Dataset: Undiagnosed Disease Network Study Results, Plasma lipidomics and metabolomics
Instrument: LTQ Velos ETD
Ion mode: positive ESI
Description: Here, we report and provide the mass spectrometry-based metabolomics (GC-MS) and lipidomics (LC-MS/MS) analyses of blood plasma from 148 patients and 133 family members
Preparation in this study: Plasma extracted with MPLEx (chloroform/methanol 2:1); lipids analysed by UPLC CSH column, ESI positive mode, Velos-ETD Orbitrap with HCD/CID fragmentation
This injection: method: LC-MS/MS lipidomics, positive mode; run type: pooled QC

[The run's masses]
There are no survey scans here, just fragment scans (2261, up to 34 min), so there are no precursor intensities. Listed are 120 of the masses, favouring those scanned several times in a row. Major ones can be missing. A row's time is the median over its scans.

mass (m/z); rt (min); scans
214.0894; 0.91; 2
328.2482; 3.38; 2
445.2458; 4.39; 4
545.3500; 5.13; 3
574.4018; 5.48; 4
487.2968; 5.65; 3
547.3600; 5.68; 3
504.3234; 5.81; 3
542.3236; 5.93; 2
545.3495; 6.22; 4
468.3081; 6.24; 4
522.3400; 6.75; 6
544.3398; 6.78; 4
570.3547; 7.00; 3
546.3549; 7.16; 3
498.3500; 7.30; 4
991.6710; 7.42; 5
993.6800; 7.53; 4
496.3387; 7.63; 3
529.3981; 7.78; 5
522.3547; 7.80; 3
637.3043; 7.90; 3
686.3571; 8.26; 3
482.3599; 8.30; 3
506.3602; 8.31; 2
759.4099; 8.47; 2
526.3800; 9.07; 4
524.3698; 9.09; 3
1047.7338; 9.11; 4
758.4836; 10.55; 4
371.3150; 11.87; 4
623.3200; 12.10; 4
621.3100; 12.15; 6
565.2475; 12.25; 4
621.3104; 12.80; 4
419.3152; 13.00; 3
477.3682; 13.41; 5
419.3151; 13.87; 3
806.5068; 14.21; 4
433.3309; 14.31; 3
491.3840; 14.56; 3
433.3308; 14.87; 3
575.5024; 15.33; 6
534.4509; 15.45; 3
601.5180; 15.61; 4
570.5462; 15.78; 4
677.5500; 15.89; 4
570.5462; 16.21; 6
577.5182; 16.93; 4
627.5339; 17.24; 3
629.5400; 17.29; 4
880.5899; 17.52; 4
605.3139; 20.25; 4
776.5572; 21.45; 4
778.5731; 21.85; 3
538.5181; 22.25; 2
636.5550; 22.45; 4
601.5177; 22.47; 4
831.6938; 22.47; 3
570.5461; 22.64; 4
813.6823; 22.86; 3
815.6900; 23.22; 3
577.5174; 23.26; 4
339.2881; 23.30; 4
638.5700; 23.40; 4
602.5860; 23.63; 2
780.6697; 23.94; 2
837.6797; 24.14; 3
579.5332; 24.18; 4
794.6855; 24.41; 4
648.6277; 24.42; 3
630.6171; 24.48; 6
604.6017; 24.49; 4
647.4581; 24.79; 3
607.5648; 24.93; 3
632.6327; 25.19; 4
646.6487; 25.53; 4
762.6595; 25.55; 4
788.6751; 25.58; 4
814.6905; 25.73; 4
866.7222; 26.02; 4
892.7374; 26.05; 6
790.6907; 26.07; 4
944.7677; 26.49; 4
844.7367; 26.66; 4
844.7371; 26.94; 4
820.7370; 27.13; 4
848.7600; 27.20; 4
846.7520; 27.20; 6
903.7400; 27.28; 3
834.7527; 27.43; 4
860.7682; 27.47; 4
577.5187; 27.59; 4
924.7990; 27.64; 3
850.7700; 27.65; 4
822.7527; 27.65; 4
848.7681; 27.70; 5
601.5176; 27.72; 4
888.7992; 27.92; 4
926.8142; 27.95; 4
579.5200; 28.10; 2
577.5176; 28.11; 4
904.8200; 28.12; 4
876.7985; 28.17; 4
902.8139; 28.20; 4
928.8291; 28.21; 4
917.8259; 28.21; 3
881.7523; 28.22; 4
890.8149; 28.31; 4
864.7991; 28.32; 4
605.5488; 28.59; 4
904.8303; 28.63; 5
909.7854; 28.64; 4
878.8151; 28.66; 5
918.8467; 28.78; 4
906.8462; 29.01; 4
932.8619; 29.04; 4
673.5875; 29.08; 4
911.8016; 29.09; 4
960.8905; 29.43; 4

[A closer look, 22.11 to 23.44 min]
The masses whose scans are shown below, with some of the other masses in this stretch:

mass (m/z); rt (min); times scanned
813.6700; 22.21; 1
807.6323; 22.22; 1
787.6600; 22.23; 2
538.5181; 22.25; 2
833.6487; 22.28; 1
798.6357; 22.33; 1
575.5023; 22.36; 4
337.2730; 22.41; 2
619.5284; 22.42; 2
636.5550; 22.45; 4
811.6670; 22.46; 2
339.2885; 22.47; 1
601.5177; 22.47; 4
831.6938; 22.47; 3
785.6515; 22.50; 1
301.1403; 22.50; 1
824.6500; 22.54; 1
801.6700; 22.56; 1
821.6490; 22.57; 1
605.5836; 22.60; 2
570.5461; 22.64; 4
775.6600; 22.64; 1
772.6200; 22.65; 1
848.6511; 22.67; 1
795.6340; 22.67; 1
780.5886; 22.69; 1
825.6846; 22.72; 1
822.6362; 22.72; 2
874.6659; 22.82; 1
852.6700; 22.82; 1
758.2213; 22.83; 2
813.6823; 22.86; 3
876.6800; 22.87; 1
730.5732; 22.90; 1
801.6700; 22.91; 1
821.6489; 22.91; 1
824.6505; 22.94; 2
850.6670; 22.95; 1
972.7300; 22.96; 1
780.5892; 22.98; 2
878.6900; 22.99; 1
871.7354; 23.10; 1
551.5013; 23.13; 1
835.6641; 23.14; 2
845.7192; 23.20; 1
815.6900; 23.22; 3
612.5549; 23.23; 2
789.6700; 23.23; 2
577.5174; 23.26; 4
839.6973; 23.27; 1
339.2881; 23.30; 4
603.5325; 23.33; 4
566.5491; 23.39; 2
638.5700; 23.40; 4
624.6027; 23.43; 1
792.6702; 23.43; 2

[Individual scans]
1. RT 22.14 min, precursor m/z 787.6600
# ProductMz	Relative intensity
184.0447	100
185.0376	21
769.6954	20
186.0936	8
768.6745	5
Best ion formula, uncertain: C45H90N2O6P+. What was isolated is the M+2 isotope of that ion.

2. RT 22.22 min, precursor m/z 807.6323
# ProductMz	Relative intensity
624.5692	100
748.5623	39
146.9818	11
A weak lead: SM 40:2;O2, C45H89N2O6P, [M+Na]+.
Peak formulas, by exact mass:
- 748.5623 C42H80NNaO6P+ (loss of C3H9N)
- 146.9818 C2H5NaO4P+

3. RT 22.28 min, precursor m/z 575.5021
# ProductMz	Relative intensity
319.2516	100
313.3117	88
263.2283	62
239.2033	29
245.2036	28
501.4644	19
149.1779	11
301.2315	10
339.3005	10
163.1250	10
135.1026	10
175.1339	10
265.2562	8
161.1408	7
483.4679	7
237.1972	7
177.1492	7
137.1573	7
Best ion formula, uncertain: C37H67O4+. A better scan would help confirm this. Much of the strong signal is not assigned to this ion.

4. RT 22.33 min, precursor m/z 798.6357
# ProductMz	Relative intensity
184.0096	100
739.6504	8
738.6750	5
The ion is C46H89NO7P+. A better scan would help confirm this. Much of the strong signal is not assigned to this ion.

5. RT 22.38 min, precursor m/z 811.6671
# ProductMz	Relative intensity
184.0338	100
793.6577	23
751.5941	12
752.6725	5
Best ion formula, uncertain: C47H92N2O6P+. A better scan would help confirm this. Much of the strong signal is not assigned to this ion.

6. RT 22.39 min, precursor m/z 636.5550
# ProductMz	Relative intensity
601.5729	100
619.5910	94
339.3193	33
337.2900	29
Best ion formula, uncertain: C39H74NO5+. Much of the strong signal is not assigned to this ion.

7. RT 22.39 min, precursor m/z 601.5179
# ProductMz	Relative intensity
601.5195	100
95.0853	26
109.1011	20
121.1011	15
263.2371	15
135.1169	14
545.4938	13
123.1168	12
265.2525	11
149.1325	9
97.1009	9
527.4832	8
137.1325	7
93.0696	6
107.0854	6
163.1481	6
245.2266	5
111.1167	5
Best ion formula, uncertain: C39H69O4+.
Peak formulas, by exact mass:
- 601.5195 C39H69O4+ (precursor)
- 545.4938 C36H65O3+ (loss of C3H4O)
- 527.4832 C36H63O2+ (loss of C3H6O2)
- 265.2525 C18H33O+
- 263.2371 C18H31O+
- 245.2266 C18H29+
- 163.1481 C12H19+
- 149.1325 C11H17+
- 137.1325 C10H17+
- 135.1169 C10H15+
- 123.1168 C9H15+
- 121.1011 C9H13+
- 111.1167 C8H15+
- 109.1011 C8H13+
- 107.0854 C8H11+
- 97.1009 C7H13+
- 95.0853 C7H11+
- 93.0696 C7H9+

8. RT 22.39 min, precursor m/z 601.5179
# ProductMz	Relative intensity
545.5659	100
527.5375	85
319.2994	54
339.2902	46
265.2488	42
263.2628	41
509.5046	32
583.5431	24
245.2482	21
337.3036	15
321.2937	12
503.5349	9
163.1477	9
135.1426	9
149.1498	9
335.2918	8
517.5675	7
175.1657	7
Best ion formula, uncertain: C39H69O4+. Much of the strong signal is not assigned to this ion.

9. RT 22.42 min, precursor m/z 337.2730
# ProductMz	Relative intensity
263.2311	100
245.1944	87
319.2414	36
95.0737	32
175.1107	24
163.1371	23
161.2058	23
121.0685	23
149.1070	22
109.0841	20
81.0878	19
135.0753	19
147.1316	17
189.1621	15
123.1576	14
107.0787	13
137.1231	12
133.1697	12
Best ion formula, uncertain: C21H37O3+. Much of the strong signal is not assigned to this ion.

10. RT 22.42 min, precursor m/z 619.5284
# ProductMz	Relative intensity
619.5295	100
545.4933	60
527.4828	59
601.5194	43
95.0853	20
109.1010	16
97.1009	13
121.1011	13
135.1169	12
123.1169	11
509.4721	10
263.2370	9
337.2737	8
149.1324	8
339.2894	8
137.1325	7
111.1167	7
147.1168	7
C39H71O5+; most likely C39H70O5 as [M+H]+. No structure assigned.
Peak formulas, by exact mass:
- 619.5295 C39H71O5+ (precursor)
- 601.5194 C39H69O4+ (loss of H2O)
- 545.4933 C36H65O3+ (loss of C3H6O2)
- 527.4828 C36H63O2+ (loss of C3H8O3)
- 509.4721 C36H61O+
- 339.2894 C21H39O3+
- 337.2737 C21H37O3+
- 263.2370 C18H31O+
- 149.1324 C11H17+
- 147.1168 C11H15+
- 137.1325 C10H17+
- 135.1169 C10H15+
- 123.1169 C9H15+
- 121.1011 C9H13+
- 111.1167 C8H15+
- 109.1010 C8H13+
- 97.1009 C7H13+
- 95.0853 C7H11+

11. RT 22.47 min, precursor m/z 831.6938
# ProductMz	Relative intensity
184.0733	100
Best ion formula, uncertain: C47H96N2O7P+.
Peak formulas, by exact mass:
- 184.0733 C5H15NO4P+

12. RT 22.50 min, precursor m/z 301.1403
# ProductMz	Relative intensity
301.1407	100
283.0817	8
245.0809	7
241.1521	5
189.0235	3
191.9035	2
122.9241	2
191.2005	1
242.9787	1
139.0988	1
Best ion formula, uncertain: C16H22NaO4+.

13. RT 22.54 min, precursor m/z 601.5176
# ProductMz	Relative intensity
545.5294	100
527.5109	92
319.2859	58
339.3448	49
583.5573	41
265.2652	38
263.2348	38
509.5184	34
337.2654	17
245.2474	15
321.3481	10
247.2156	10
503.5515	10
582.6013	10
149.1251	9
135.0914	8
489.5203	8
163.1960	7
Appears at about the same time as scan 10, and the two masses fit one molecule, C39H70O5, as [M+H]+ there and [M+H-H2O]+ here. The ion is then C39H69O4+.

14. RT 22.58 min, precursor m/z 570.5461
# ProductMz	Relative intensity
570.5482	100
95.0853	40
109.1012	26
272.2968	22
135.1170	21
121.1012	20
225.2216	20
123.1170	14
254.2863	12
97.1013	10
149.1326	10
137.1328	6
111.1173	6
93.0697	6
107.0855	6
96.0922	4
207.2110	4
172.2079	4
Low-mass fragments fit 149.1326 C11H17+, 137.1328 C10H17+, 135.1170 C10H15+, 123.1170 C9H15+, 121.1012 C9H13+, 111.1173 C8H15+, 109.1012 C8H13+, 107.0855 C8H11+, 97.1013 C7H13+, 95.0853 C7H11+, 93.0697 C7H9+.

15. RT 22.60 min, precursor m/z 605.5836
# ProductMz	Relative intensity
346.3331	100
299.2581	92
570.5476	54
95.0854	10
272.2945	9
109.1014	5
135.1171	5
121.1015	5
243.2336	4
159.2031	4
Likely inorganic or metal-containing ion. A better scan would help confirm this.

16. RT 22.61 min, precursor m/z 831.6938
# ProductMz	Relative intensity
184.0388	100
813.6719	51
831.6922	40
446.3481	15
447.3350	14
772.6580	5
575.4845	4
Probably SM 42:1;O3, C47H95N2O7P, as [M+H]+. A better scan would help confirm this.
Peak formulas, by exact mass:
- 831.6922 C47H96N2O7P+ (precursor)
- 772.6580 C45H91NO6P+ (loss of C2H5NO)
- 184.0388 C11H6NO2+

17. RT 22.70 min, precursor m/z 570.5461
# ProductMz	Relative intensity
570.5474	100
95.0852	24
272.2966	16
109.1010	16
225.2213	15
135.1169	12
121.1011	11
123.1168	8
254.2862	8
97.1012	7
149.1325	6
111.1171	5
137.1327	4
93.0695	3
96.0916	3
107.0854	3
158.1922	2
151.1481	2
Low-mass fragments fit 151.1481 C11H19+, 149.1325 C11H17+, 137.1327 C10H17+, 135.1169 C10H15+, 123.1168 C9H15+, 121.1011 C9H13+, 111.1171 C8H15+, 109.1010 C8H13+, 107.0854 C8H11+, 97.1012 C7H13+, 95.0852 C7H11+, 93.0695 C7H9+.

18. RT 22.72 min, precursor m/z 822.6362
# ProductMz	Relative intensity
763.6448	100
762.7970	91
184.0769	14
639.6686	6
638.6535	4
Best ion formula, uncertain: C48H89NO7P+.

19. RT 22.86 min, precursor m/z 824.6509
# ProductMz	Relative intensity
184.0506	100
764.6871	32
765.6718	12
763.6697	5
Best ion formula, uncertain: C48H91NO7P+. A better scan would help confirm this.

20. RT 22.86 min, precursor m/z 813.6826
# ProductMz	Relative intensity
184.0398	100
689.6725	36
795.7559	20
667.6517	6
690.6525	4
A weak lead: SM 42:2;O2, C47H93N2O6P, [M+H]+. A better scan would help confirm this.
Peak formulas, by exact mass:
- 690.6525 C41H89NO4P+ (loss of C6H5NO2)
- 184.0398 C11H6NO2+

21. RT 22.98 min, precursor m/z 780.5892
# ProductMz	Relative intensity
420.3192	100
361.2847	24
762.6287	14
Best ion formula, uncertain: C45H83NO7P+. A better scan would help confirm this.

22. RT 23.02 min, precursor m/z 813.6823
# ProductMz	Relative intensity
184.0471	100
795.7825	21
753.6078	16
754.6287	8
Best ion formula, uncertain: C47H94N2O6P+. A better scan would help confirm this.

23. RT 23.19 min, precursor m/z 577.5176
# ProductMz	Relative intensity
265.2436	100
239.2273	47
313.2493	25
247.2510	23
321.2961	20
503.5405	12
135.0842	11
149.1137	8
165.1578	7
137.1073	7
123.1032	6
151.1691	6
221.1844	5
The ion is C37H69O4+. A better scan would help confirm this. Much of the strong signal is not assigned to this ion.

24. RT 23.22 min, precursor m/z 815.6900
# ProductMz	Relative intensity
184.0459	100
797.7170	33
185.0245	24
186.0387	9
Best ion formula, uncertain: C47H94N2O6P+. What was isolated is the M+2 isotope of that ion.

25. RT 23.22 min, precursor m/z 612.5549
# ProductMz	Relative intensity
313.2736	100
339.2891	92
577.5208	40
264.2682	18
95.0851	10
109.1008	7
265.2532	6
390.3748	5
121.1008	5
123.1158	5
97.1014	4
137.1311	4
DG 16:0_18:1, C37H70O5, [M+NH4]+; diacylglycerol by its class-specific fragments.
Peak formulas, by exact mass:
- 577.5208 C37H69O4+ (loss of H2O + NH3)
- 339.2891 C21H39O3+
- 313.2736 C19H37O3+
- 265.2532 C18H33O+
- 264.2682 C18H34N+
- 123.1158 C9H15+
- 121.1008 C9H13+
- 109.1008 C8H13+
- 97.1014 C7H13+
- 95.0851 C7H11+

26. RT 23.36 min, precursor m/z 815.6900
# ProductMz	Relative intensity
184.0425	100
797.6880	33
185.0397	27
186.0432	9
Best ion formula, uncertain: C47H94N2O6P+. What was isolated is the M+2 isotope of that ion.

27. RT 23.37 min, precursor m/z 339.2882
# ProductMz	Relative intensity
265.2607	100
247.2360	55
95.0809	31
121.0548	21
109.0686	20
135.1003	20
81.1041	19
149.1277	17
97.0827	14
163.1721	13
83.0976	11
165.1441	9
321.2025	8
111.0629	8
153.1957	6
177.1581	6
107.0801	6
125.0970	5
The ion is C21H39O3+. A better scan would help confirm this. Much of the strong signal is not assigned to this ion.

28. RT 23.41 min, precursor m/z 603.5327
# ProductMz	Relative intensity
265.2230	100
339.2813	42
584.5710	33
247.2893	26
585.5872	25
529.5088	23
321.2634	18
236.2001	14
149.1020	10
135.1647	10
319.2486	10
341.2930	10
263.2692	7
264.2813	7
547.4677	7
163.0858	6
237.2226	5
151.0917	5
The ion is C39H71O4+. A better scan would help confirm this. Much of the strong signal is not assigned to this ion.

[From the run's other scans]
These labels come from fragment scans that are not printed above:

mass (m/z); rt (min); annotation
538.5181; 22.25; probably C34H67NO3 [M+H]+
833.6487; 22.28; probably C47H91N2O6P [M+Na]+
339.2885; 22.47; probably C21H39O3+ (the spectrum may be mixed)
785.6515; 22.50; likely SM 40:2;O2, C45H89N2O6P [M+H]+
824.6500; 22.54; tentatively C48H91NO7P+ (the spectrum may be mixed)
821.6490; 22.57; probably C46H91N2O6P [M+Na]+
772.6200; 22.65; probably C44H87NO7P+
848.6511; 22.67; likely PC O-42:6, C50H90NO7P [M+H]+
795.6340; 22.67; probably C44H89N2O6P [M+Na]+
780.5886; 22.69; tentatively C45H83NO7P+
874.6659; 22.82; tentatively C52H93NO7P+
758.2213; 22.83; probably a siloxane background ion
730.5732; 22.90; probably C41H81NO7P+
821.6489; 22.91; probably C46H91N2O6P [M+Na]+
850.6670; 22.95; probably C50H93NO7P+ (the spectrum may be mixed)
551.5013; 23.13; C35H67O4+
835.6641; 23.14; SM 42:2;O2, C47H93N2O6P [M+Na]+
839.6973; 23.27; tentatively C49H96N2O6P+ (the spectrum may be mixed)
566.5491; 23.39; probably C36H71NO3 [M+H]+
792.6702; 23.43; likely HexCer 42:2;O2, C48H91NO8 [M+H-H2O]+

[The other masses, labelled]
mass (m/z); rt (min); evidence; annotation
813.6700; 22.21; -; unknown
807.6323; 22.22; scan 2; tentatively SM 40:2;O2, C45H89N2O6P [M+Na]+
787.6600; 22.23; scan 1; perhaps an isotope peak of C45H90N2O6P+
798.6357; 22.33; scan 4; probably C46H89NO7P+ (the spectrum may be mixed)
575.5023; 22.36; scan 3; tentatively C37H67O4+ (the spectrum may be mixed)
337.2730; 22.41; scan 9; tentatively C21H37O3+ (the spectrum may be mixed)
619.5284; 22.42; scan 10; probably C39H70O5 [M+H]+
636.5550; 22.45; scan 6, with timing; probably [M+NH4]+ of the molecule that gives 619.5284 (C39H70O5)
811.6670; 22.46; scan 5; tentatively C47H92N2O6P+ (the spectrum may be mixed)
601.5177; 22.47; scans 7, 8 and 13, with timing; probably [M+H-H2O]+ of the molecule that gives 619.5284 (C39H70O5)
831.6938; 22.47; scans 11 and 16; likely SM 42:1;O3, C47H95N2O7P [M+H]+
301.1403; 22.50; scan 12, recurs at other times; tentatively C16H22NaO4+ (perhaps background, or a peak's tail)
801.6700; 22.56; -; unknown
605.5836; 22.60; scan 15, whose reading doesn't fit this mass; unknown
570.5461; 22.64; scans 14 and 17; unknown
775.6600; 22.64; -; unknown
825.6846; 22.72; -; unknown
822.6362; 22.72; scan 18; tentatively C48H89NO7P+
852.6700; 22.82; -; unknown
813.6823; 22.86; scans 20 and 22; tentatively SM 42:2;O2, C47H93N2O6P [M+H]+
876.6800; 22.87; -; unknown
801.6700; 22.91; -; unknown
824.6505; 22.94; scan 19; tentatively C48H91NO7P+
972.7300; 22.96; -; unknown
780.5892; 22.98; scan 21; tentatively C45H83NO7P+
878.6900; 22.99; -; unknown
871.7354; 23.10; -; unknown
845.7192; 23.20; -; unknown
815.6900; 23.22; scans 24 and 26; perhaps an isotope peak of C47H94N2O6P+
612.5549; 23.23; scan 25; DG 16:0_18:1, C37H70O5 [M+NH4]+
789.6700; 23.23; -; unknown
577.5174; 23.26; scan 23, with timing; probably [M+H-H2O]+ of the molecule that gives 612.5549 (DG 16:0_18:1)
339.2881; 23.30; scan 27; probably C21H39O3+ (the spectrum may be mixed)
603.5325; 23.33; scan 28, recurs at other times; probably C39H71O4+ (the spectrum may be mixed) (perhaps background, or a peak's tail)
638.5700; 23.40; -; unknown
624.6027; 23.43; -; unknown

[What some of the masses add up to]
- At 22.42 min, 3 masses probably come from one molecule, C39H70O5: 619.5284 [M+H]+, 636.5550 [M+NH4]+ and 601.5177 [M+H-H2O]+.
- At 23.23 min, 2 masses probably come from one molecule, DG 16:0_18:1 (C37H70O5): 612.5549 [M+NH4]+ and 577.5174 [M+H-H2O]+.